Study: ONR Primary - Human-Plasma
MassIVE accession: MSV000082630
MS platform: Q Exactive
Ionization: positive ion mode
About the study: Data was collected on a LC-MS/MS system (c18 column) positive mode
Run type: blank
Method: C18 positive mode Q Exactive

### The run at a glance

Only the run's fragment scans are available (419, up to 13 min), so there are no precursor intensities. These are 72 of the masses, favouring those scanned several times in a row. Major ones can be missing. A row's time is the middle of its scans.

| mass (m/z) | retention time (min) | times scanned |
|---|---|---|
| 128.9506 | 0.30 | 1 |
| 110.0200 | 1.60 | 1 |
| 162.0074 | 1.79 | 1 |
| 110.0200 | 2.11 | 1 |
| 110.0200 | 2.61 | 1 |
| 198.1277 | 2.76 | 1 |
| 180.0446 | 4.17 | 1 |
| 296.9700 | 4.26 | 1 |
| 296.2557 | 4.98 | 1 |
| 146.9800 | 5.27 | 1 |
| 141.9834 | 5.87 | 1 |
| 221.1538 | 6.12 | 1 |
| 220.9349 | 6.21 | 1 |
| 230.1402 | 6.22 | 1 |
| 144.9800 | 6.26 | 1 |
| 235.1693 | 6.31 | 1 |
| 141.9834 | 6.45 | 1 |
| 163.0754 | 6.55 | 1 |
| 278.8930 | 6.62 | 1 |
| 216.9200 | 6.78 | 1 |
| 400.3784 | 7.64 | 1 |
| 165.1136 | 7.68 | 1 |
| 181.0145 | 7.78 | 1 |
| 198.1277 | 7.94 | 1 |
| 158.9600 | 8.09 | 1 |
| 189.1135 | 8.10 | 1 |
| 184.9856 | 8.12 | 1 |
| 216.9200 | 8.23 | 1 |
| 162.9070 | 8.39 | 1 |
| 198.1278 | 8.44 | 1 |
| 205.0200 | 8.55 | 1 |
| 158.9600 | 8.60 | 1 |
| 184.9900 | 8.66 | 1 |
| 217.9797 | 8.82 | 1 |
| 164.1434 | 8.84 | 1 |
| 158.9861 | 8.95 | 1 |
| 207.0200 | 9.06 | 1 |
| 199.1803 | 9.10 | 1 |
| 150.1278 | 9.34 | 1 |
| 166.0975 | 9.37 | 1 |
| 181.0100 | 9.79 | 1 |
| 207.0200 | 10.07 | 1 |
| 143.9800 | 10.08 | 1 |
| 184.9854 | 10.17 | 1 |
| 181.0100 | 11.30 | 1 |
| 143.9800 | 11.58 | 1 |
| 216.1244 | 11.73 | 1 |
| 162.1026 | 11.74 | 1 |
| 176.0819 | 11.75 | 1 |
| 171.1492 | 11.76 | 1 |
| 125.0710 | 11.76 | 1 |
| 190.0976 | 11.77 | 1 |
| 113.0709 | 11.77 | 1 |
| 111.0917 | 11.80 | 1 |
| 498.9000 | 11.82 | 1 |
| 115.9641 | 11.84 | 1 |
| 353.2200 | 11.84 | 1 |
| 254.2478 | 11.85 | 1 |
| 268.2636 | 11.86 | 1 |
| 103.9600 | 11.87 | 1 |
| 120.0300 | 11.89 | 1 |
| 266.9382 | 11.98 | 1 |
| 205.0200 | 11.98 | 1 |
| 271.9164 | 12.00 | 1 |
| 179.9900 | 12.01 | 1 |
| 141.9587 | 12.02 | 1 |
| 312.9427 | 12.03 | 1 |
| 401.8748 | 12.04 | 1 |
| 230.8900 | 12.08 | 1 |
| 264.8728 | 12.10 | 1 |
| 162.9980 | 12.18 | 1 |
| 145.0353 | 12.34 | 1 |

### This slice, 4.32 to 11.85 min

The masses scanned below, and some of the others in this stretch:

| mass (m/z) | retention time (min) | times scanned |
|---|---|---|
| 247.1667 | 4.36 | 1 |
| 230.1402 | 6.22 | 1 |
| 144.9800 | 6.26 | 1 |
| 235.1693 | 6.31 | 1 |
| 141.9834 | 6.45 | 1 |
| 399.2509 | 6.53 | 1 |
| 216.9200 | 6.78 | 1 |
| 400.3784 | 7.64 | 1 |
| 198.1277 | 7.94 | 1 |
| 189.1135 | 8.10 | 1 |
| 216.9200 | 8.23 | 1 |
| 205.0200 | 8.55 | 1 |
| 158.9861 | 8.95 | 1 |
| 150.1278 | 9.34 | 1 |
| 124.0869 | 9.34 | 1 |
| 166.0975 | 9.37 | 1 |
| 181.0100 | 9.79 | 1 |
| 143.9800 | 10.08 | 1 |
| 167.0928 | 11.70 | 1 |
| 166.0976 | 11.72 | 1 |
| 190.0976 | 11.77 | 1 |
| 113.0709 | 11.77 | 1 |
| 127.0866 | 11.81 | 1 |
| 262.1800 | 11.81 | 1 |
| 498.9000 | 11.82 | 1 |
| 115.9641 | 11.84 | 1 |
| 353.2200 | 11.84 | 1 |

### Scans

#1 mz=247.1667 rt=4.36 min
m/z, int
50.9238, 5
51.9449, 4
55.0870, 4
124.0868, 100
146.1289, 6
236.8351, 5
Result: Ion formula C14H24NaO2+; adduct and structure open. This ion alone may not settle the call. (p = 0.92)

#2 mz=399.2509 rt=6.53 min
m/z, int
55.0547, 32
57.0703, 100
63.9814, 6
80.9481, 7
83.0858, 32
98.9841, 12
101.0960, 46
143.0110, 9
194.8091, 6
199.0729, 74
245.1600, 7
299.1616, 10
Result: C18H39O7P, seen as [M+H]+; assigned to Tri(butoxyethyl)phosphate, CCCCOCCOP(=O)(OCCOCCCC)OCCOCCCC. (p = 0.96).
Ranked candidates for C18H39O7P [M+H]+:
Tri(butoxyethyl)phosphate, CCCCOCCOP(=O)(OCCOCCCC)OCCOCCCC 96%
not listed 4%
Annotated peaks:
m/z 299.1616 C12H28O6P+ (piece *OP(=O)(OCCOCCCC)OCCOCCCC)
m/z 199.0729 C6H16O5P+
m/z 143.0110 C2H8O5P+
m/z 101.0960 C6H13O+ (piece *CCOCCCC)
m/z 98.9841 H4O4P+
m/z 83.0858 C6H11+
m/z 57.0703 C4H9+ (piece *CCCC)
m/z 55.0547 C4H7+

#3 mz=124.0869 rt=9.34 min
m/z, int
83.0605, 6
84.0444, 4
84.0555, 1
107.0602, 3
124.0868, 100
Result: Ion formula C6H10N3+; adduct and structure open. (p = 1.00). Likely class: Diazines.
Annotated peaks:
m/z 124.0868 C6H10N3+ (precursor)
m/z 107.0602 C6H7N2+ (NH3 lost)
m/z 84.0555 C3H6N3+ (C3H4 lost)
m/z 83.0605 C4H7N2+ (C2H3N lost)

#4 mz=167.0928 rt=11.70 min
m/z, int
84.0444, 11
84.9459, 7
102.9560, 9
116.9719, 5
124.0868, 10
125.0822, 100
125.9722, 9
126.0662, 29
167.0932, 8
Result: Ion C7H11N4O+, likely [M+H]+ of C7H10N4O; structure open. (p = 0.95). Likely class: Organonitrogen compounds.
Ranked candidates for C7H10N4O [M+H]+:
N-(2-amino-6-methylpyrimidin-4-yl)acetamide, CC(=O)Nc1cc(C)nc(N)n1 20%
CC(=O)Nc1nc(N)ncc1C (in silico) 3%
CC(=O)Nc1nnc(C)c(C)n1 (in silico) 3%
not listed 74%
Annotated peaks:
m/z 167.0932 C7H11N4O+ (precursor)
m/z 126.0662 C5H8N3O+ (C2H3N lost)
m/z 125.0822 C5H9N4+ (C2H2O lost)
m/z 124.0868 C6H10N3+ (HNCO lost)
m/z 84.0444 C4H6NO+ (C3H5N3 lost)

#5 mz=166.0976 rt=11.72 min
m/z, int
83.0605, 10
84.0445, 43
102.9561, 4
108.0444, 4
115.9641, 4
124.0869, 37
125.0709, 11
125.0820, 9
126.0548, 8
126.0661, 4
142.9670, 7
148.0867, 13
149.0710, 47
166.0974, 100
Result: Ion formula C8H12N3O+; adduct and structure open. (p = 1.00).
Annotated peaks:
m/z 166.0974 C8H12N3O+ (precursor)
m/z 149.0710 C8H9N2O+ (NH3 lost)
m/z 148.0867 C8H10N3+ (H2O lost)
m/z 126.0661 C5H8N3O+ (C3H4 lost)
m/z 125.0709 C6H9N2O+ (C2H3N lost)
m/z 124.0869 C6H10N3+ (C2H2O lost)
m/z 108.0444 C6H6NO+ (C2H6N2 lost)
m/z 84.0445 C4H6NO+ (C4H6N2 lost)
m/z 83.0605 C4H7N2+ (C4H5NO lost)

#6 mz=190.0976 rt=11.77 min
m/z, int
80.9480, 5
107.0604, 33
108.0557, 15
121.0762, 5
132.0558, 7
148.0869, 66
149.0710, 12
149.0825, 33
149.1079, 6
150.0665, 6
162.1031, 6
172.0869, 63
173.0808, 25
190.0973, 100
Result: Ion C10H12N3O+, likely [M+H]+ of C10H11N3O; structure open. (p = 0.77).
Ranked candidates for C10H11N3O [M+H]+:
Cc1cc(C)n2c(=O)cc(C)nc2n1 (in silico) 10%
not listed 90%
Annotated peaks:
m/z 190.0973 C10H12N3O+ (precursor)
m/z 172.0869 C10H10N3+ (H2O lost)
m/z 162.1031 C9H12N3+ (CO lost)
m/z 150.0665 C7H8N3O+ (C3H4 lost)
m/z 149.0825 C9H11NO+•
m/z 149.0710 C8H9N2O+ (C2H3N lost)
m/z 148.0869 C8H10N3+ (C2H2O lost)
m/z 132.0558 C7H6N3+ (C3H6O lost)
m/z 121.0762 C7H9N2+ (C3H3NO lost)
m/z 108.0557 C5H6N3+ (C5H6O lost)
m/z 107.0604 C6H7N2+ (C4H5NO lost)

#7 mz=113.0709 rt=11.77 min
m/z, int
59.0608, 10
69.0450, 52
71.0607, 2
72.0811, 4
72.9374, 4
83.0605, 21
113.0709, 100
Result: Ion formula C5H9N2O+; adduct and structure open. (p = 1.00).
Annotated peaks:
m/z 113.0709 C5H9N2O+ (precursor)
m/z 83.0605 C4H7N2+ (CH2O lost)
m/z 71.0607 C3H7N2+ (C2H2O lost)
m/z 69.0450 C3H5N2+ (C2H4O lost)
m/z 59.0608 C2H7N2+ (C3H2O lost)

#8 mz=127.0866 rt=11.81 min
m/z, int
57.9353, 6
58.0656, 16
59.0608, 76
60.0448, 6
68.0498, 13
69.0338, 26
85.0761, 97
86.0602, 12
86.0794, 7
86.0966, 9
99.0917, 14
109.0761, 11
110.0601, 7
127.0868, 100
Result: Ion formula C6H11N2O+; adduct and structure open. (p = 1.00).
Annotated peaks:
m/z 127.0868 C6H11N2O+ (precursor)
m/z 110.0601 C6H8NO+ (NH3 lost)
m/z 109.0761 C6H9N2+ (H2O lost)
m/z 99.0917 C5H11N2+ (CO lost)
m/z 86.0602 C4H8NO+ (C2H3N lost)
m/z 85.0761 C4H9N2+ (C2H2O lost)
m/z 69.0338 C4H5O+ (C2H6N2 lost)
m/z 68.0498 C4H6N+ (C2H5NO lost)
m/z 60.0448 C2H6NO+ (C4H5N lost)
m/z 59.0608 C2H7N2+ (C4H4O lost)
m/z 58.0656 C3H8N+ (C3H3NO lost)

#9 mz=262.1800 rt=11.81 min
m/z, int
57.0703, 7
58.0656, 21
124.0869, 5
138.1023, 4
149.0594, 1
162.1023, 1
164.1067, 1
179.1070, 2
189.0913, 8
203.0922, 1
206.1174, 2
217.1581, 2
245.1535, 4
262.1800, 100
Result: Ion formula C16H24NO2+; adduct and structure open. (p = 1.00).
Annotated peaks:
m/z 262.1800 C16H24NO2+ (precursor)
m/z 245.1535 C16H21O2+ (NH3 lost)
m/z 217.1581 C15H21O+ (CH3NO lost)
m/z 206.1174 C12H16NO2+ (C4H8 lost)
m/z 189.0913 C12H13O2+ (C4H11N lost)
m/z 179.1070 C11H15O2+ (C5H9N lost)
m/z 164.1067 C10H14NO+ (C6H10O lost)
m/z 149.0594 C9H9O2+
m/z 58.0656 C3H8N+
m/z 57.0703 C4H9+

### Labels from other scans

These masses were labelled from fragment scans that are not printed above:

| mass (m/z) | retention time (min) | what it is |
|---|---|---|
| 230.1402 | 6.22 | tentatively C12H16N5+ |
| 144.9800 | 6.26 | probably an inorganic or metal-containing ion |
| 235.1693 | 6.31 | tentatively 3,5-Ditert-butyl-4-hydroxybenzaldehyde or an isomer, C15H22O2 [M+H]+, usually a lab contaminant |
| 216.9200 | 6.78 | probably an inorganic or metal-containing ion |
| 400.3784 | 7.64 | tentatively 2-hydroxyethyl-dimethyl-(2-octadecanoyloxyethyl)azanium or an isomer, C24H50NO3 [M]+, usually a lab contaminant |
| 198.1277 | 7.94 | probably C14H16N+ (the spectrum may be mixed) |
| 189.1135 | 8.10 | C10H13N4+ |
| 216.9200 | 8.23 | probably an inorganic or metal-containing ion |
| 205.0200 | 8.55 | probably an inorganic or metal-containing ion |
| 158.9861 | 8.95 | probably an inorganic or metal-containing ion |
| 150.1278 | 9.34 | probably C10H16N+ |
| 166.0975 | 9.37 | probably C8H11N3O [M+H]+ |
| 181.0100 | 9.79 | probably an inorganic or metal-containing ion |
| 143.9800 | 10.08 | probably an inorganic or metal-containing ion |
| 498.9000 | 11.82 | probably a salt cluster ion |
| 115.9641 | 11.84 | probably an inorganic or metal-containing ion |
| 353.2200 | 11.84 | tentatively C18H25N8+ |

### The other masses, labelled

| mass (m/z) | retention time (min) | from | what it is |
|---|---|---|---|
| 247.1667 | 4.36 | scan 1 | probably C14H24NaO2+ |
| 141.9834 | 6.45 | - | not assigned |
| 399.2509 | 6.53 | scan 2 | Tri(butoxyethyl)phosphate, C18H39O7P [M+H]+, usually a lab contaminant |
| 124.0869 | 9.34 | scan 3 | C6H10N3+ |
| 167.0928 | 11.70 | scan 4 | probably C7H10N4O [M+H]+ |
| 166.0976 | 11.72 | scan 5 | C8H12N3O+ |
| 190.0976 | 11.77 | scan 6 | probably C10H11N3O [M+H]+ |
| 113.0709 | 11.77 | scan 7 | C5H9N2O+ |
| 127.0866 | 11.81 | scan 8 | C6H11N2O+ |
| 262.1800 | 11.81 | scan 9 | C16H24NO2+ |